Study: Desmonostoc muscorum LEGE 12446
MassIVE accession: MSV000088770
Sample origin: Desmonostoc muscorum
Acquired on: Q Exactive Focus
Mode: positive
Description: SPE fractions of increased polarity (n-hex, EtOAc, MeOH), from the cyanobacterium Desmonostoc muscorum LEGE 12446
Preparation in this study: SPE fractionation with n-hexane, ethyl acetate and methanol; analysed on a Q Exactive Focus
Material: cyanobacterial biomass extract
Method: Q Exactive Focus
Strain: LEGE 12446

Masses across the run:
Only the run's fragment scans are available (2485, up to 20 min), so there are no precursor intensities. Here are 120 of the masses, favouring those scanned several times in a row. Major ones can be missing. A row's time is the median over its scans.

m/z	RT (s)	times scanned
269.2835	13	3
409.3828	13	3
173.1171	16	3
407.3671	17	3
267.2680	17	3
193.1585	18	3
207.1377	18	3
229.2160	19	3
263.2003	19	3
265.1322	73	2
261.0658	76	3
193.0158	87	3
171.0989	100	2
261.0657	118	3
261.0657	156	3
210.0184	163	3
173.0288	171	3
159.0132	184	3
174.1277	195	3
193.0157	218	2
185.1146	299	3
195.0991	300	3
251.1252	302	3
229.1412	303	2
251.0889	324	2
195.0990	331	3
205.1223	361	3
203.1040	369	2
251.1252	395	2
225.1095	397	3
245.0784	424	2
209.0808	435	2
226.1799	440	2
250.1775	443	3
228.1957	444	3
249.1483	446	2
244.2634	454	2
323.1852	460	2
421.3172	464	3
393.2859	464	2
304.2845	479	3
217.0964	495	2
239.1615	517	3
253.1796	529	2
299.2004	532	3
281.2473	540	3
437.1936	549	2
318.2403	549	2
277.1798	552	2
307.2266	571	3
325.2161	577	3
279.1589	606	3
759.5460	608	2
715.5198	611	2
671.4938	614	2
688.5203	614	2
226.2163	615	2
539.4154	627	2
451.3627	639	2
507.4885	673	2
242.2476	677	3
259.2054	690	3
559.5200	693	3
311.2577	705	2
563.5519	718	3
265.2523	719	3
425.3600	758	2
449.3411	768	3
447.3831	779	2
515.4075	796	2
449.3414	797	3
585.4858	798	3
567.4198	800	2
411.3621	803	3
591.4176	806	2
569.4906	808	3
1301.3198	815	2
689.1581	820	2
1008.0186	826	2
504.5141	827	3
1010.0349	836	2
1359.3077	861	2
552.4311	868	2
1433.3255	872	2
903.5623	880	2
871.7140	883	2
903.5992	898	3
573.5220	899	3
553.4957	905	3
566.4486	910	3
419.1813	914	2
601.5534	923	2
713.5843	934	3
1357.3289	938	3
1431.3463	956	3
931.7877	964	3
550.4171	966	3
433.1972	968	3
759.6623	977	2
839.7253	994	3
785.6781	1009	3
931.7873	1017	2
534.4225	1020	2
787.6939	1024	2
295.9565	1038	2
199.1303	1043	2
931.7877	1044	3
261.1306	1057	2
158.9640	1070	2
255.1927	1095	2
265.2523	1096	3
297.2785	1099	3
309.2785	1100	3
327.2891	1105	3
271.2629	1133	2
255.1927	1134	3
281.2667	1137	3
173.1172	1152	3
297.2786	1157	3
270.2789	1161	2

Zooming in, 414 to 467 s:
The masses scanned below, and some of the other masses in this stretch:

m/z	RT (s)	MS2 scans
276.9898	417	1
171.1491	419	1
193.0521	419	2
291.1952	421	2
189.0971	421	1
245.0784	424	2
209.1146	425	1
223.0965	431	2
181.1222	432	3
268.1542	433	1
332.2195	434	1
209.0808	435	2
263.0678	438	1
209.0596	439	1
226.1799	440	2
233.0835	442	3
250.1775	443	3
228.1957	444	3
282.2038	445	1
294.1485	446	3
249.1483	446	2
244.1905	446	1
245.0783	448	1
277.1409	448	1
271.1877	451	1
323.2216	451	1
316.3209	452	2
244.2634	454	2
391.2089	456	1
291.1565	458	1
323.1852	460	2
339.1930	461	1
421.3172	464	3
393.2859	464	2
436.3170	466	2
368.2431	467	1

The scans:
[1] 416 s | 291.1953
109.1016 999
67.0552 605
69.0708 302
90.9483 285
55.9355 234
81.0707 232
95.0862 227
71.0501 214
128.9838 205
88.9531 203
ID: Ion formula C18H27O3+; adduct and structure open. (p = 0.98).
Peak formulas, by exact mass: m/z 109.1016 C8H13+; m/z 95.0862 C7H11+; m/z 81.0707 C6H9+; m/z 71.0501 C4H7O+; m/z 69.0708 C5H9+; m/z 67.0552 C5H7+

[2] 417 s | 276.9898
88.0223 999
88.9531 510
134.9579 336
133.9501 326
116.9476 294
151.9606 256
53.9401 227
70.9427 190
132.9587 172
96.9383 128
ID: Reads as inorganic or metal-containing ion. (p = 0.65)

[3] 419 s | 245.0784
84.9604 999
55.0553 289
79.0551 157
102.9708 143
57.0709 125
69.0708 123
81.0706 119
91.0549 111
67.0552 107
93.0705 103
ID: Best ion formula, uncertain: C12H14NaO4+. Some main peaks are unassigned, so the spectrum may be mixed.

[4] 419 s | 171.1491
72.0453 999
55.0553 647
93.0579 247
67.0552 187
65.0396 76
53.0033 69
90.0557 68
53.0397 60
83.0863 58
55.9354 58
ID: Tentatively 3-Cyclohexyl-1,1-dimethylurea, CN(C)C(=O)NC1CCCCC1 (C9H18N2O, [M+H]+). (p = 0.55).
Peak formulas, by exact mass: m/z 93.0579 C6H7N+•; m/z 83.0863 C6H11+; m/z 72.0453 C3H6NO+; m/z 67.0552 C5H7+; m/z 65.0396 C5H5+; m/z 55.0553 C4H7+; m/z 53.0397 C4H5+; m/z 53.0033 C3HO+
Candidates for C9H18N2O [M+H]+, with the chance of each: 3-Cyclohexyl-1,1-dimethylurea, CN(C)C(=O)NC1CCCCC1: 55%; not listed: 45%

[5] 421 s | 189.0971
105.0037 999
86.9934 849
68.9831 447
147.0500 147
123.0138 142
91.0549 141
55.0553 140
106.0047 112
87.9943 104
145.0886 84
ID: Precursor loses C3H6 to 147.0500. Formula: undetermined. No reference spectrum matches.

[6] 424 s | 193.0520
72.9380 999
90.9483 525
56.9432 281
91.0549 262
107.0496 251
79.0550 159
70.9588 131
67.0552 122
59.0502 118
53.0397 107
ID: Likely iron adduct ion: FeC6H17O3+. (p = 0.95)

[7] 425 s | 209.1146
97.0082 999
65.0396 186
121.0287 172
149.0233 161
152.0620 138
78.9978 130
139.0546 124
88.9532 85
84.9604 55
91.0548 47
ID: Best ion formula, uncertain: C10H18NaO3+. The call may need more than this one scan. Some main peaks are unassigned, so the spectrum may be mixed.

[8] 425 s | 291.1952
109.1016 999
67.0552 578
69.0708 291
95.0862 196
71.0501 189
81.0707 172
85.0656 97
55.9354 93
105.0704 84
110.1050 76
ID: C18H27O3+; most likely C18H26O3 as [M+H]+. No structure assigned. (p = 0.82).
Peak formulas, by exact mass: m/z 109.1016 C8H13+; m/z 105.0704 C8H9+; m/z 95.0862 C7H11+; m/z 85.0656 C5H9O+; m/z 81.0707 C6H9+; m/z 71.0501 C4H7O+; m/z 69.0708 C5H9+; m/z 67.0552 C5H7+

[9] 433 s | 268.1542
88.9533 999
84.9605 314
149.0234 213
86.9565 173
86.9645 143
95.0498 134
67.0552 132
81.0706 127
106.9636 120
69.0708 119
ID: Best ion formula, uncertain: C14H22NO4+. Some main peaks are unassigned, so the spectrum may be mixed.

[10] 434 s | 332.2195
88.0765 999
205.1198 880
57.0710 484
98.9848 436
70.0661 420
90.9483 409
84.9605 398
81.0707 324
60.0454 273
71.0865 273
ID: Low-mass fragments fit 88.0765 C4H10NO+, 81.0707 C6H9+, 71.0865 C5H11+, 70.0661 C4H8N+. Formula: undetermined. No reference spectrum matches.

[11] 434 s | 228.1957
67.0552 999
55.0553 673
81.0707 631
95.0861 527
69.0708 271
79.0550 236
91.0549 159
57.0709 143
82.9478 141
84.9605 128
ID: Ion formula C13H26NO2+; adduct and structure open. (p = 1.00).
Peak formulas, by exact mass: m/z 95.0861 C7H11+; m/z 91.0549 C7H7+; m/z 81.0707 C6H9+; m/z 79.0550 C6H7+; m/z 69.0708 C5H9+; m/z 67.0552 C5H7+; m/z 57.0709 C4H9+; m/z 55.0553 C4H7+

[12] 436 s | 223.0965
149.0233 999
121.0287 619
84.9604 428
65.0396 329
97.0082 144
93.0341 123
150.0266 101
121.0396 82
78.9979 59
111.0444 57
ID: C12H15O4+; most likely C12H14O4 as [M+H]+. No structure assigned. (p = 1.00).
Peak formulas, by exact mass: m/z 149.0233 C8H5O3+; m/z 121.0287 C7H5O2+; m/z 111.0444 C6H7O2+; m/z 93.0341 C6H5O+; m/z 65.0396 C5H5+

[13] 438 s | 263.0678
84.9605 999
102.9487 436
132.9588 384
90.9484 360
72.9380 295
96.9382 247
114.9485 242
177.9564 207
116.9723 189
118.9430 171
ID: Formula: undetermined. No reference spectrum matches.

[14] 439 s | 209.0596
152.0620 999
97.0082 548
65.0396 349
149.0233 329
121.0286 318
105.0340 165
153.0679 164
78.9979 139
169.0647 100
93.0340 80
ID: Ion formula C14H9O2+; adduct and structure open.

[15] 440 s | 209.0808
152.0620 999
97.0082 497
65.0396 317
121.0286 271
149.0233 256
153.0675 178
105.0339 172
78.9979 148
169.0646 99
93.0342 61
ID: C11H13O4+; most likely C11H12O4 as [M+H]+. No structure assigned. Some main peaks are unassigned, so the spectrum may be mixed.

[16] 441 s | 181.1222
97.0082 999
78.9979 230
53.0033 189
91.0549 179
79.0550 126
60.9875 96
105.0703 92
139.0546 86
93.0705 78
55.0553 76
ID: C11H17O2+; most likely C11H16O2 as [M+H]+. No structure assigned. Some main peaks are unassigned, so the spectrum may be mixed.

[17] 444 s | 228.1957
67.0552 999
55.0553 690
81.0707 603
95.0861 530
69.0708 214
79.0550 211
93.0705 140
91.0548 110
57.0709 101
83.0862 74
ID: Ion formula C13H26NO2+; adduct and structure open. (p = 1.00).
Peak formulas, by exact mass: m/z 95.0861 C7H11+; m/z 93.0705 C7H9+; m/z 91.0548 C7H7+; m/z 83.0862 C6H11+; m/z 81.0707 C6H9+; m/z 79.0550 C6H7+; m/z 69.0708 C5H9+; m/z 67.0552 C5H7+; m/z 57.0709 C4H9+; m/z 55.0553 C4H7+

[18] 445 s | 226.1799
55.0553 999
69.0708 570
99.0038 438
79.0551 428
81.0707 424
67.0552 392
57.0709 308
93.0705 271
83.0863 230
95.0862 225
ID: Best ion formula, uncertain: C13H24NO2+. (p = 0.70).
Peak formulas, by exact mass: m/z 95.0862 C7H11+; m/z 93.0705 C7H9+; m/z 83.0863 C6H11+; m/z 81.0707 C6H9+; m/z 79.0551 C6H7+; m/z 69.0708 C5H9+; m/z 67.0552 C5H7+; m/z 57.0709 C4H9+; m/z 55.0553 C4H7+

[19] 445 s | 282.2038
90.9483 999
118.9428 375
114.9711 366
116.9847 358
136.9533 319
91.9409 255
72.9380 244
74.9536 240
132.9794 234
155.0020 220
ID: Formula: undetermined. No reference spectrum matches.

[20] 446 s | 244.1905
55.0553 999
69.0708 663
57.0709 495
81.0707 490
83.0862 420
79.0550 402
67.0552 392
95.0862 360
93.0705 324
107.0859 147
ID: Ion formula C13H26NO3+; adduct and structure open. (p = 1.00).
Peak formulas, by exact mass: m/z 107.0859 C8H11+; m/z 95.0862 C7H11+; m/z 93.0705 C7H9+; m/z 83.0862 C6H11+; m/z 81.0707 C6H9+; m/z 79.0550 C6H7+; m/z 69.0708 C5H9+; m/z 67.0552 C5H7+; m/z 57.0709 C4H9+; m/z 55.0553 C4H7+

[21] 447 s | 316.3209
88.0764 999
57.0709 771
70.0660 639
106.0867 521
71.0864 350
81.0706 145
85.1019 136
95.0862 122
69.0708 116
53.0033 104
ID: Ion formula C19H42NO2+; adduct and structure open. (p = 1.00).
Peak formulas, by exact mass: m/z 95.0862 C7H11+; m/z 85.1019 C6H13+; m/z 81.0706 C6H9+; m/z 71.0864 C5H11+; m/z 69.0708 C5H9+; m/z 57.0709 C4H9+

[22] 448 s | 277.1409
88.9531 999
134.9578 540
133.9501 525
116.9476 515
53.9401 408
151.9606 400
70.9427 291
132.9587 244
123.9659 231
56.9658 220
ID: Best ion formula, uncertain: C14H22NaO4+. Some main peaks are unassigned, so the spectrum may be mixed.

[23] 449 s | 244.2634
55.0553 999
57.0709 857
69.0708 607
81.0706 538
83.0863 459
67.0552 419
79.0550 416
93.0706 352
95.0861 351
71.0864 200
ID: C15H34NO+; most likely C15H30O as [M+NH4]+. No structure assigned. (p = 0.93).
Peak formulas, by exact mass: m/z 95.0861 C7H11+; m/z 83.0863 C6H11+; m/z 81.0706 C6H9+; m/z 71.0864 C5H11+; m/z 69.0708 C5H9+; m/z 67.0552 C5H7+; m/z 57.0709 C4H9+; m/z 55.0553 C4H7+

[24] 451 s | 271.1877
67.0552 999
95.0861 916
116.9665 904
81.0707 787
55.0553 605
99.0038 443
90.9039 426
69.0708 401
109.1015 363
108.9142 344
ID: Low-mass fragments fit 69.0708 C5H9+. Formula: undetermined. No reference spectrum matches.

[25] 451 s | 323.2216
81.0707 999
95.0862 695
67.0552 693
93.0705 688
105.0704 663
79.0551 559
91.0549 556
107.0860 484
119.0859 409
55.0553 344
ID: Ion formula C19H31O4+; adduct and structure open. (p = 1.00).
Peak formulas, by exact mass: m/z 119.0859 C9H11+; m/z 107.0860 C8H11+; m/z 105.0704 C8H9+; m/z 95.0862 C7H11+; m/z 93.0705 C7H9+; m/z 91.0549 C7H7+; m/z 81.0707 C6H9+; m/z 79.0551 C6H7+; m/z 67.0552 C5H7+; m/z 55.0553 C4H7+

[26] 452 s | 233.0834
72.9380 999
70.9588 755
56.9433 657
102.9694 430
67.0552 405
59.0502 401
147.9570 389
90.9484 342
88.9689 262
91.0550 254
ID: Likely iron adduct ion: FeC9H21O3+. (p = 0.85)

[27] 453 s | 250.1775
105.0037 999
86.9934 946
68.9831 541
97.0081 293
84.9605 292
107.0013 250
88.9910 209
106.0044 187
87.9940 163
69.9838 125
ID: Ion formula C13H25NNaO2+; adduct and structure open. This ion alone may not settle the call. Some main peaks are unassigned, so the spectrum may be mixed.

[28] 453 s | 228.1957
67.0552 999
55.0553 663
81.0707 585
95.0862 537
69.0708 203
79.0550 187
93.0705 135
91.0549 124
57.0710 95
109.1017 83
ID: Ion formula C13H26NO2+; adduct and structure open. (p = 1.00).
Peak formulas, by exact mass: m/z 109.1017 C8H13+; m/z 95.0862 C7H11+; m/z 93.0705 C7H9+; m/z 91.0549 C7H7+; m/z 81.0707 C6H9+; m/z 79.0550 C6H7+; m/z 69.0708 C5H9+; m/z 67.0552 C5H7+; m/z 57.0710 C4H9+; m/z 55.0553 C4H7+

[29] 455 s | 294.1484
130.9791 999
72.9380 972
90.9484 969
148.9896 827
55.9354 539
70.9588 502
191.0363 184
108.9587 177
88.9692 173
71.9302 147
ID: Likely iron adduct ion: FeC13H29NONa+. (p = 0.71)

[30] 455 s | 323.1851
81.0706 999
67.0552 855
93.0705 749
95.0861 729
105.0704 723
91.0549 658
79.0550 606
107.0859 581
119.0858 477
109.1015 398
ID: Ion formula C18H27O5+; adduct and structure open. (p = 0.98).
Peak formulas, by exact mass: m/z 119.0858 C9H11+; m/z 109.1015 C8H13+; m/z 107.0859 C8H11+; m/z 105.0704 C8H9+; m/z 95.0861 C7H11+; m/z 93.0705 C7H9+; m/z 91.0549 C7H7+; m/z 81.0706 C6H9+; m/z 79.0550 C6H7+; m/z 67.0552 C5H7+
Candidates for C18H26O5 [M+H]+, with the chance of each: C=C(C)C(=O)OC1CC2OC1CC2CCCCC1COC(=O)C1: 8%; C=C(C)C(=O)OC1CC2CC(CCCCC3COC(=O)C3)C1O2: 4%; not listed: 88%

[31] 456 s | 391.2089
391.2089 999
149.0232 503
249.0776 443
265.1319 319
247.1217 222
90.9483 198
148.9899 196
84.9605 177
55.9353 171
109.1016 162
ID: Ion formula C20H32NaO6+; adduct and structure open. This ion alone may not settle the call. Some main peaks are unassigned, so the spectrum may be mixed.

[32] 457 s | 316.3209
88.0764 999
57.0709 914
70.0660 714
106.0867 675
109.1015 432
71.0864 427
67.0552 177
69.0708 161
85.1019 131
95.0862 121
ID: Ion formula C19H42NO2+; adduct and structure open. (p = 1.00).
Peak formulas, by exact mass: m/z 109.1015 C8H13+; m/z 95.0862 C7H11+; m/z 85.1019 C6H13+; m/z 71.0864 C5H11+; m/z 69.0708 C5H9+; m/z 67.0552 C5H7+; m/z 57.0709 C4H9+

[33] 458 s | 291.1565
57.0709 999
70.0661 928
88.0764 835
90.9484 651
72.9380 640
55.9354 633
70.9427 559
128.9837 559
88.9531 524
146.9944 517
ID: Low-mass fragments fit 88.0764 C4H10NO+, 70.0661 C4H8N+. Formula: undetermined. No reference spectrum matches.

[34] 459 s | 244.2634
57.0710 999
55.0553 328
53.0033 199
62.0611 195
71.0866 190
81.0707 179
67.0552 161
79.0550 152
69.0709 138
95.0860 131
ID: C15H34NO+; most likely C15H30O as [M+NH4]+. No structure assigned. (p = 0.94).
Peak formulas, by exact mass: m/z 95.0860 C7H11+; m/z 81.0707 C6H9+; m/z 71.0866 C5H11+; m/z 69.0709 C5H9+; m/z 67.0552 C5H7+; m/z 57.0710 C4H9+; m/z 55.0553 C4H7+

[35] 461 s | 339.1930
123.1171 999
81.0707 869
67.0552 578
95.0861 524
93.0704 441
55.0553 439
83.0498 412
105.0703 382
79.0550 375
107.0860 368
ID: C20H28NaO3+; most likely C20H28O3 as [M+Na]+. No structure assigned. (p = 0.77).
Peak formulas, by exact mass: m/z 123.1171 C9H15+; m/z 107.0860 C8H11+; m/z 105.0703 C8H9+; m/z 95.0861 C7H11+; m/z 93.0704 C7H9+; m/z 83.0498 C5H7O+; m/z 81.0707 C6H9+; m/z 79.0550 C6H7+; m/z 67.0552 C5H7+; m/z 55.0553 C4H7+

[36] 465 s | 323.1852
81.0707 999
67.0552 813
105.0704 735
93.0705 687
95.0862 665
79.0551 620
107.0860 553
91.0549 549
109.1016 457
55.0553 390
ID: Ion formula C18H27O5+; adduct and structure open. (p = 0.98).
Peak formulas, by exact mass: m/z 109.1016 C8H13+; m/z 107.0860 C8H11+; m/z 105.0704 C8H9+; m/z 95.0862 C7H11+; m/z 93.0705 C7H9+; m/z 91.0549 C7H7+; m/z 81.0707 C6H9+; m/z 79.0551 C6H7+; m/z 67.0552 C5H7+; m/z 55.0553 C4H7+
Candidates for C18H26O5 [M+H]+, with the chance of each: C=C(C)C(=O)OC1CC2OC1CC2CCCCC1COC(=O)C1: 8%; C=C(C)C(=O)OC1CC2CC(CCCCC3COC(=O)C3)C1O2: 4%; not listed: 88%

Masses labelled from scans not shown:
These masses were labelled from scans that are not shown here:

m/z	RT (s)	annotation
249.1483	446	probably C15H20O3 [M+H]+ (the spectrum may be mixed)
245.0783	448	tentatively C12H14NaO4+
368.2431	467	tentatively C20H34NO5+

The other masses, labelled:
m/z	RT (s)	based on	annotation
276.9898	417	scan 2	probably an inorganic or metal-containing ion
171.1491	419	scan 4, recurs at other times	tentatively 3-Cyclohexyl-1,1-dimethylurea, C9H18N2O [M+H]+ (perhaps background, or a peak's tail)
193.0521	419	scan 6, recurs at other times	probably an iron adduct ion (perhaps background, or a peak's tail)
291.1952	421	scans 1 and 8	probably C18H26O3 [M+H]+
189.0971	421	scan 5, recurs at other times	no label (perhaps background, or a peak's tail)
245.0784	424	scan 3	tentatively C12H14NaO4+ (the spectrum may be mixed)
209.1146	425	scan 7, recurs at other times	tentatively C10H18NaO3+ (the spectrum may be mixed) (perhaps background, or a peak's tail)
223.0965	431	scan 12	probably C12H14O4 [M+H]+
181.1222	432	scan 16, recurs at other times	probably C11H16O2 [M+H]+ (the spectrum may be mixed) (perhaps background, or a peak's tail)
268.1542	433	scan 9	tentatively C14H22NO4+ (the spectrum may be mixed)
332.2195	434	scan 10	no label
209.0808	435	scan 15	probably C11H12O4 [M+H]+ (the spectrum may be mixed)
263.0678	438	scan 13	no label
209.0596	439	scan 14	probably C14H9O2+
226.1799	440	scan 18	tentatively C13H24NO2+
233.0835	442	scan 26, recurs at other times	probably an iron adduct ion (perhaps background, or a peak's tail)
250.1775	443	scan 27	probably C13H25NNaO2+ (the spectrum may be mixed)
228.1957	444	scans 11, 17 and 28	C13H26NO2+
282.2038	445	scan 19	no label
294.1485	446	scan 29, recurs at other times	probably an iron adduct ion (perhaps background, or a peak's tail)
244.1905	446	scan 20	C13H26NO3+
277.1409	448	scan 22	tentatively C14H22NaO4+ (the spectrum may be mixed)
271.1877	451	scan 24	no label
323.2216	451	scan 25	C19H31O4+
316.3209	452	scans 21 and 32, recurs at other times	C19H42NO2+ (perhaps background, or a peak's tail)
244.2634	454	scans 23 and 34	probably C15H30O [M+NH4]+
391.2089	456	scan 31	probably C20H32NaO6+ (the spectrum may be mixed)
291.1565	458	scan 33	no label
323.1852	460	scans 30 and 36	C18H27O5+
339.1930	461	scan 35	probably C20H28O3 [M+Na]+
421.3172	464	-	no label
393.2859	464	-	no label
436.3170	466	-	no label